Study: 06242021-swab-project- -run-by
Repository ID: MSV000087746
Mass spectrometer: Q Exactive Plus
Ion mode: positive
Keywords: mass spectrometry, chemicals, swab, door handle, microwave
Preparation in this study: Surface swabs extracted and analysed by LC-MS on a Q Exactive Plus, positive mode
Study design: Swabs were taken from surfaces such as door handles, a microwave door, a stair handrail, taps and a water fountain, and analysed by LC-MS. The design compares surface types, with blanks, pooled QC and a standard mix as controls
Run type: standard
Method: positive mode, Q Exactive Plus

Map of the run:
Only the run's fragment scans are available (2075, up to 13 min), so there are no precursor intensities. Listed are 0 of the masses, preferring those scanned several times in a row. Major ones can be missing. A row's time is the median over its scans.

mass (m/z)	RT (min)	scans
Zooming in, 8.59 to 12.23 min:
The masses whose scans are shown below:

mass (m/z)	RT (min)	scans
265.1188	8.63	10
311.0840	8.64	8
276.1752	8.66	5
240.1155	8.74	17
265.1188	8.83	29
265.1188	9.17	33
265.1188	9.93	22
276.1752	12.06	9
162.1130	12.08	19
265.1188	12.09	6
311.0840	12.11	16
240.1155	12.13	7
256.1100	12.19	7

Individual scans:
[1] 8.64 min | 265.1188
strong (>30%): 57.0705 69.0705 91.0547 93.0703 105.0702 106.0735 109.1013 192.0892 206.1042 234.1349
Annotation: Tentative composition C13H17N2O4+.
Annotated peaks: 57.0705 = C4H9+; 69.0705 = C5H9+; 91.0547 = C7H7+; 93.0703 = C7H9+; 105.0702 = C8H9+; 109.1013 = C8H13+; 192.0892 = C10H12N2O2+•; 206.1042 = C11H14N2O2+•

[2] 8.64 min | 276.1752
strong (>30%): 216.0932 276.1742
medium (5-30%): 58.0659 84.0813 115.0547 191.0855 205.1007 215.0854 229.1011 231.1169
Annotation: [M+H]+ of C20H21N, probably cyclobenzaprine, CN(C)CCC=C1c2ccccc2C=Cc2ccccc21. Likely class: Dibenzocycloheptenes.
Chance of each structure for C20H21N [M+H]+: cyclobenzaprine, CN(C)CCC=C1c2ccccc2C=Cc2ccccc21 0.76; none of these 0.24
Annotated peaks: 58.0659 = C3H8N+ dimethyliminium; 84.0813 = C5H10N+; 115.0547 = C9H7+; 191.0855 = C15H11+ (C5H11N lost); 205.1007 = C16H13+ (C4H9N lost); 216.0932 = C17H12+•; 231.1169 = C18H15+ (C2H7N lost); 276.1742 = C20H22N+ (precursor)

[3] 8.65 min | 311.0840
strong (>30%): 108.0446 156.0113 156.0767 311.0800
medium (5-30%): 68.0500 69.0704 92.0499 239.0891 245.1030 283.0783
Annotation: Likely Sulfadimethoxine, COc1cc(NS(=O)(=O)c2ccc(N)cc2)nc(OC)n1 or a close isomer (C12H14N4O4S, [M+H]+).
Chance of each structure for C12H14N4O4S [M+H]+: Sulfadimethoxine, COc1cc(NS(=O)(=O)c2ccc(N)cc2)nc(OC)n1 0.36; Sulfadoxine, COc1ncnc(NS(=O)(=O)c2ccc(N)cc2)c1OC 0.11; sulphamoprine, COc1cc(OC)nc(NS(=O)(=O)c2ccc(N)cc2)n1 0.04; none of these 0.49
Annotated peaks: 68.0500 = C4H6N+; 69.0704 = C5H9+; 92.0499 = C6H6N+; 108.0446 = C6H6NO+; 156.0113 = C6H6NO2S+; 156.0767 = C6H10N3O2+; 245.1030 = C12H13N4O2+ (H2O2S lost); 311.0800 = C12H15N4O4S+ (precursor)

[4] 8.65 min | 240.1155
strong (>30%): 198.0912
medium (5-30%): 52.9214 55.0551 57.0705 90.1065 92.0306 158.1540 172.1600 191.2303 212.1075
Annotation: Tentative composition C13H19ClNO+. A better scan would help confirm this.

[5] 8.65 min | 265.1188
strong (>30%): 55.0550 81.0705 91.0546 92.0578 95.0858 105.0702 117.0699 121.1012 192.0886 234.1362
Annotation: Tentative composition C13H17N2O4+. A better scan would help confirm this.
Annotated peaks: 55.0550 = C4H7+; 81.0705 = C6H9+; 91.0546 = C7H7+; 95.0858 = C7H11+; 105.0702 = C8H9+; 117.0699 = C9H9+; 121.1012 = C9H13+; 192.0886 = C10H12N2O2+•

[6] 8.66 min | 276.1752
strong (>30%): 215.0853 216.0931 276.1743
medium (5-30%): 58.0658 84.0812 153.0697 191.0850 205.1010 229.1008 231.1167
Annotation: [M+H]+ of C20H21N, probably cyclobenzaprine, CN(C)CCC=C1c2ccccc2C=Cc2ccccc21. Likely class: Dibenzocycloheptenes.
Chance of each structure for C20H21N [M+H]+: cyclobenzaprine, CN(C)CCC=C1c2ccccc2C=Cc2ccccc21 0.76; none of these 0.24
Annotated peaks: 58.0658 = C3H8N+ dimethyliminium; 84.0812 = C5H10N+; 153.0697 = C12H9+; 191.0850 = C15H11+ (C5H11N lost); 205.1010 = C16H13+ (C4H9N lost); 216.0931 = C17H12+•; 231.1167 = C18H15+ (C2H7N lost); 276.1743 = C20H22N+ (precursor)

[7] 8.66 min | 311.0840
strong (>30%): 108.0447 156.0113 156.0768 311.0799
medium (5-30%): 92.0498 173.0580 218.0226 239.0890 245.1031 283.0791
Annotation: Tentatively Sulfadimethoxine, COc1cc(NS(=O)(=O)c2ccc(N)cc2)nc(OC)n1 or a related isomer (C12H14N4O4S, [M+H]+).
Chance of each structure for C12H14N4O4S [M+H]+: Sulfadimethoxine, COc1cc(NS(=O)(=O)c2ccc(N)cc2)nc(OC)n1 0.44; Sulfadoxine, COc1ncnc(NS(=O)(=O)c2ccc(N)cc2)c1OC 0.16; sulphamoprine, COc1cc(OC)nc(NS(=O)(=O)c2ccc(N)cc2)n1 0.07; none of these 0.33
Annotated peaks: 92.0498 = C6H6N+; 108.0447 = C6H6NO+; 156.0113 = C6H6NO2S+; 156.0768 = C6H10N3O2+; 173.0580 = C9H7N3O+•; 218.0226 = C6H8N3O4S+ (C6H7N lost); 245.1031 = C12H13N4O2+ (H2O2S lost); 311.0799 = C12H15N4O4S+ (precursor)

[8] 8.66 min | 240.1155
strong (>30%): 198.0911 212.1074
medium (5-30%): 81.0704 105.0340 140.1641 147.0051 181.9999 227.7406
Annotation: Tentative composition C13H19ClNO+. A better scan would help confirm this.

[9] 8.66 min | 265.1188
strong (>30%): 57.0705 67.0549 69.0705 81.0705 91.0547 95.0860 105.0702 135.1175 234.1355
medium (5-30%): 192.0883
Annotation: Tentative composition C13H17N2O4+. A better scan would help confirm this.
Annotated peaks: 57.0705 = C4H9+; 67.0549 = C5H7+; 69.0705 = C5H9+; 81.0705 = C6H9+; 91.0547 = C7H7+; 95.0860 = C7H11+; 105.0702 = C8H9+; 135.1175 = C10H15+

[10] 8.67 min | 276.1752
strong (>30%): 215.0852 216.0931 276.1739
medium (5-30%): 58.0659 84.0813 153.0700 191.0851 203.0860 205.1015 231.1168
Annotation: [M+H]+ of C20H21N, probably cyclobenzaprine, CN(C)CCC=C1c2ccccc2C=Cc2ccccc21. Likely class: Dibenzocycloheptenes.
Chance of each structure for C20H21N [M+H]+: cyclobenzaprine, CN(C)CCC=C1c2ccccc2C=Cc2ccccc21 0.76; none of these 0.24
Annotated peaks: 58.0659 = C3H8N+ dimethyliminium; 84.0813 = C5H10N+; 153.0700 = C12H9+; 191.0851 = C15H11+ (C5H11N lost); 203.0860 = C16H11+ (C4H11N lost); 205.1015 = C16H13+ (C4H9N lost); 216.0931 = C17H12+•; 231.1168 = C18H15+ (C2H7N lost); 276.1739 = C20H22N+ (precursor)

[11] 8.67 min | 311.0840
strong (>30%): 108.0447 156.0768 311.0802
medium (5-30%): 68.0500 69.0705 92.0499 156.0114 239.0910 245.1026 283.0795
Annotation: Likely Sulfadimethoxine, COc1cc(NS(=O)(=O)c2ccc(N)cc2)nc(OC)n1 or a close isomer (C12H14N4O4S, [M+H]+).
Chance of each structure for C12H14N4O4S [M+H]+: Sulfadimethoxine, COc1cc(NS(=O)(=O)c2ccc(N)cc2)nc(OC)n1 0.36; Sulfadoxine, COc1ncnc(NS(=O)(=O)c2ccc(N)cc2)c1OC 0.11; sulphamoprine, COc1cc(OC)nc(NS(=O)(=O)c2ccc(N)cc2)n1 0.04; none of these 0.49
Annotated peaks: 68.0500 = C4H6N+; 69.0705 = C5H9+; 92.0499 = C6H6N+; 108.0447 = C6H6NO+; 156.0114 = C6H6NO2S+; 156.0768 = C6H10N3O2+; 239.0910 = C10H13N3O4+•; 245.1026 = C12H13N4O2+ (H2O2S lost); 311.0802 = C12H15N4O4S+ (precursor)

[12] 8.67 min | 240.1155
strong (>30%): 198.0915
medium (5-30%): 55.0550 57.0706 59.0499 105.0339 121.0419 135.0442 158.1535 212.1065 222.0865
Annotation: Tentative composition C13H19ClNO+. A better scan would help confirm this.

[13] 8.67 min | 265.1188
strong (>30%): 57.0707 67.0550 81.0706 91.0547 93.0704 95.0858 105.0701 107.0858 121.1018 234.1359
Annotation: Tentative composition C13H17N2O4+. A better scan would help confirm this.
Annotated peaks: 57.0707 = C4H9+; 67.0550 = C5H7+; 81.0706 = C6H9+; 91.0547 = C7H7+; 93.0704 = C7H9+; 95.0858 = C7H11+; 105.0701 = C8H9+; 107.0858 = C8H11+; 121.1018 = C9H13+

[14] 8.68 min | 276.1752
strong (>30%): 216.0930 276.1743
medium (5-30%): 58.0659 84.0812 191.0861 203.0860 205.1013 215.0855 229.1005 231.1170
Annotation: [M+H]+ of C20H21N, probably cyclobenzaprine, CN(C)CCC=C1c2ccccc2C=Cc2ccccc21.
Chance of each structure for C20H21N [M+H]+: cyclobenzaprine, CN(C)CCC=C1c2ccccc2C=Cc2ccccc21 0.76; none of these 0.24
Annotated peaks: 58.0659 = C3H8N+ dimethyliminium; 84.0812 = C5H10N+; 191.0861 = C15H11+ (C5H11N lost); 203.0860 = C16H11+ (C4H11N lost); 205.1013 = C16H13+ (C4H9N lost); 216.0930 = C17H12+•; 231.1170 = C18H15+ (C2H7N lost); 276.1743 = C20H22N+ (precursor)

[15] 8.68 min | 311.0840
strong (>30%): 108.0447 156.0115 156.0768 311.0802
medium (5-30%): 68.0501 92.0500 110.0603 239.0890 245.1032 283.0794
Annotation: Likely Sulfadimethoxine, COc1cc(NS(=O)(=O)c2ccc(N)cc2)nc(OC)n1 or a close isomer (C12H14N4O4S, [M+H]+).
Chance of each structure for C12H14N4O4S [M+H]+: Sulfadimethoxine, COc1cc(NS(=O)(=O)c2ccc(N)cc2)nc(OC)n1 0.36; Sulfadoxine, COc1ncnc(NS(=O)(=O)c2ccc(N)cc2)c1OC 0.11; sulphamoprine, COc1cc(OC)nc(NS(=O)(=O)c2ccc(N)cc2)n1 0.04; none of these 0.49
Annotated peaks: 68.0501 = C4H6N+; 92.0500 = C6H6N+; 108.0447 = C6H6NO+; 110.0603 = C6H8NO+; 156.0115 = C6H6NO2S+; 156.0768 = C6H10N3O2+; 245.1032 = C12H13N4O2+ (H2O2S lost); 311.0802 = C12H15N4O4S+ (precursor)

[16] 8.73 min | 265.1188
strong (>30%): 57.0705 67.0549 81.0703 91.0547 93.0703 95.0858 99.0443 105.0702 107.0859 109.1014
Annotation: Ion formula C13H17N2O4+; adduct and structure open.
Annotated peaks: 57.0705 = C4H9+; 67.0549 = C5H7+; 81.0703 = C6H9+; 91.0547 = C7H7+; 93.0703 = C7H9+; 95.0858 = C7H11+; 99.0443 = C5H7O2+; 105.0702 = C8H9+; 107.0859 = C8H11+; 109.1014 = C8H13+

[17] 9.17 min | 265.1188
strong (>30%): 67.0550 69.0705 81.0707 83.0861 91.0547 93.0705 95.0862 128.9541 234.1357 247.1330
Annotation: Ion formula C13H17N2O4+; adduct and structure open.
Annotated peaks: 67.0550 = C5H7+; 69.0705 = C5H9+; 81.0707 = C6H9+; 83.0861 = C6H11+; 91.0547 = C7H7+; 93.0705 = C7H9+; 95.0862 = C7H11+

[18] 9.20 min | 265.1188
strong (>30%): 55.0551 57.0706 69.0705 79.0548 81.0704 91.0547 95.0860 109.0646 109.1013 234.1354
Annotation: Ion formula C13H17N2O4+; adduct and structure open.
Annotated peaks: 55.0551 = C4H7+; 57.0706 = C4H9+; 69.0705 = C5H9+; 79.0548 = C6H7+; 81.0704 = C6H9+; 91.0547 = C7H7+; 95.0860 = C7H11+; 109.0646 = C7H9O+; 109.1013 = C8H13+

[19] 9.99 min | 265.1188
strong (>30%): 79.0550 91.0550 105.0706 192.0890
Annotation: Ion C13H17N2O4+, likely [M+H]+ of C13H16N2O4; structure open.
Annotated peaks: 79.0550 = C6H7+; 91.0550 = C7H7+; 105.0706 = C8H9+; 192.0890 = C10H12N2O2+•

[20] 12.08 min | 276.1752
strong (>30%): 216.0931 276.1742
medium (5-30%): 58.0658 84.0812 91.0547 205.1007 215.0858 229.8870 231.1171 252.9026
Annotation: Ion C20H22N+, likely [M+H]+ of C20H21N; structure open. Likely class: Dibenzocycloheptenes.
Annotated peaks: 58.0658 = C3H8N+; 84.0812 = C5H10N+; 91.0547 = C7H7+; 205.1007 = C16H13+ (C4H9N lost); 216.0931 = C17H12+•; 231.1171 = C18H15+ (C2H7N lost); 276.1742 = C20H22N+ (precursor)

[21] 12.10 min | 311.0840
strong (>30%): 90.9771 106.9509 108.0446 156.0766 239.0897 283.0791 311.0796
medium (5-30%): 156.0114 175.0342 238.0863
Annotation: By mass alone: 108.0446 C6H6NO+. Formula: undetermined. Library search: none.

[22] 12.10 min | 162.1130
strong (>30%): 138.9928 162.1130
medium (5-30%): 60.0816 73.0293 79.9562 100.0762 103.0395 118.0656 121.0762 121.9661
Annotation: Ion formula C7H16NO3+; adduct and structure open.

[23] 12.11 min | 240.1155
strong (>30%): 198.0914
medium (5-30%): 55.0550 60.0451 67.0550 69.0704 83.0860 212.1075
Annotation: Tentative composition C13H19ClNO+. A better scan would help confirm this.

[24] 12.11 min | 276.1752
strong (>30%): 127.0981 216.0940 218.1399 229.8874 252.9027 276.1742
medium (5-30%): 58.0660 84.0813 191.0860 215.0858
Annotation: Ion formula C20H22N+; adduct and structure open. A better scan would help confirm this.

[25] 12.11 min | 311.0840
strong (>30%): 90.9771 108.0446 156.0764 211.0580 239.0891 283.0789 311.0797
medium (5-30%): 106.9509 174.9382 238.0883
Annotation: By mass alone: 108.0446 C6H6NO+. Formula: undetermined. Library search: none.

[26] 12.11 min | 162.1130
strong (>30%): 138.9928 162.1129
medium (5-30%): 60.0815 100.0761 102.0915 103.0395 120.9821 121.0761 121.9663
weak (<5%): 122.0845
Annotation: Ion formula C7H16NO3+; adduct and structure open. A better scan would help confirm this.

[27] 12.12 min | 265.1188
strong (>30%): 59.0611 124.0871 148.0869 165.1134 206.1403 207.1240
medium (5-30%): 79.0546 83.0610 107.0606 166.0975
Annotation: By mass alone: 148.0869 C8H10N3+, 124.0871 C6H10N3+, 107.0606 C6H7N2+, 79.0546 C6H7+. Formula: undetermined. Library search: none.

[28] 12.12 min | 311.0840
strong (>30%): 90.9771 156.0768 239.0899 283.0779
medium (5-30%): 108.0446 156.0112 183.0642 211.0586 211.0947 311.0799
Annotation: By mass alone: 108.0446 C6H6NO+. Formula: undetermined. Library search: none.

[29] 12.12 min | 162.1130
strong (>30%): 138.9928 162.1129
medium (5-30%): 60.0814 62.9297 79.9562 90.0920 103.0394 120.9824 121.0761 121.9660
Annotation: Ion formula C7H16NO3+; adduct and structure open. A better scan would help confirm this.

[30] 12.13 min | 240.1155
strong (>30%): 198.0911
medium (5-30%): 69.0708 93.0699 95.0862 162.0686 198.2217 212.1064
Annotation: Tentative composition C13H19ClNO+. A better scan would help confirm this.

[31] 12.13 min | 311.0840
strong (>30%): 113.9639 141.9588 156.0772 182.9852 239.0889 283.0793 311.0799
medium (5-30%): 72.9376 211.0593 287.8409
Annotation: Formula: undetermined. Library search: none.

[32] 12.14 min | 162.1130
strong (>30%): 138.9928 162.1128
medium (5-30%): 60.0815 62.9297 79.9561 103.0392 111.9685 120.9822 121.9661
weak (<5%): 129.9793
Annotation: Ion formula C7H16NO3+; adduct and structure open. A better scan would help confirm this.

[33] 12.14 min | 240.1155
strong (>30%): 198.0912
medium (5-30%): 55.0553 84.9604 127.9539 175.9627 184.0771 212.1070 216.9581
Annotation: Tentative composition C13H19ClNO+. A better scan would help confirm this.

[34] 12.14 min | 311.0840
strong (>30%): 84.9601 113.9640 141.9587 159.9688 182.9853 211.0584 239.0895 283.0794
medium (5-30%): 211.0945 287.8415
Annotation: Formula: undetermined. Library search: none.

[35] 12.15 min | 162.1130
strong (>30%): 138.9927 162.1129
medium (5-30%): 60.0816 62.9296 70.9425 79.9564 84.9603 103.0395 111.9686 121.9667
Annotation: Ion formula C7H16NO3+; adduct and structure open. A better scan would help confirm this.

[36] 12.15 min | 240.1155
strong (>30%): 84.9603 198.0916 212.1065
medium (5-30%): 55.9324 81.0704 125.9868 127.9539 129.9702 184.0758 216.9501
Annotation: Tentative composition C13H19ClNO+. A better scan would help confirm this.

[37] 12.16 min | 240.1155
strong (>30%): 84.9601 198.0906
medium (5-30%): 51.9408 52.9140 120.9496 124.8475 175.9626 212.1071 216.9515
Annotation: Tentative composition C13H19ClNO+. A better scan would help confirm this.

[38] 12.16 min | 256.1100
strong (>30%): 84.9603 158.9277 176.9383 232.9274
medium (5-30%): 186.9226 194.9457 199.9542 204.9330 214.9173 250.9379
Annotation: Reads as inorganic or metal-containing ion.

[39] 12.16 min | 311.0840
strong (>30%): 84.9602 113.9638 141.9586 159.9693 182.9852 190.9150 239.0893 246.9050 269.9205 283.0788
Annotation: Formula: undetermined. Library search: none.

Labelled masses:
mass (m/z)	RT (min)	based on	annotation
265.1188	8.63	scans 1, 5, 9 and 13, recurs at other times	tentatively C13H17N2O4+ (perhaps background, or a peak's tail)
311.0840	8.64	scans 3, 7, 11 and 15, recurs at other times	likely Sulfadimethoxine or an isomer, C12H14N4O4S [M+H]+, often an added standard (perhaps background, or a peak's tail)
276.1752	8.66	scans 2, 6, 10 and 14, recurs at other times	likely cyclobenzaprine, C20H21N [M+H]+ (perhaps background, or a peak's tail)
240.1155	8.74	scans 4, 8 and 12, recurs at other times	tentatively C13H19ClNO+ (perhaps background, or a peak's tail)
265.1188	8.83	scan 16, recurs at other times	C13H17N2O4+ (perhaps background, or a peak's tail)
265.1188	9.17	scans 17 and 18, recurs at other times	C13H17N2O4+ (perhaps background, or a peak's tail)
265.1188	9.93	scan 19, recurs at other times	probably C13H16N2O4 [M+H]+ (perhaps background, or a peak's tail)
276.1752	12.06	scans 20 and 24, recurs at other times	probably C20H21N [M+H]+ (perhaps background, or a peak's tail)
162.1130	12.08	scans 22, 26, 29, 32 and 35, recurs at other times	probably C7H16NO3+ (perhaps background, or a peak's tail)
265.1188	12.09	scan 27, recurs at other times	no label (perhaps background, or a peak's tail)
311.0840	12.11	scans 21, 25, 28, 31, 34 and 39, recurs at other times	no label (perhaps background, or a peak's tail)
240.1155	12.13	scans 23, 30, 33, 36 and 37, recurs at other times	tentatively C13H19ClNO+ (perhaps background, or a peak's tail)
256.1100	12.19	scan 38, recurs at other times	probably an inorganic or metal-containing ion (perhaps background, or a peak's tail)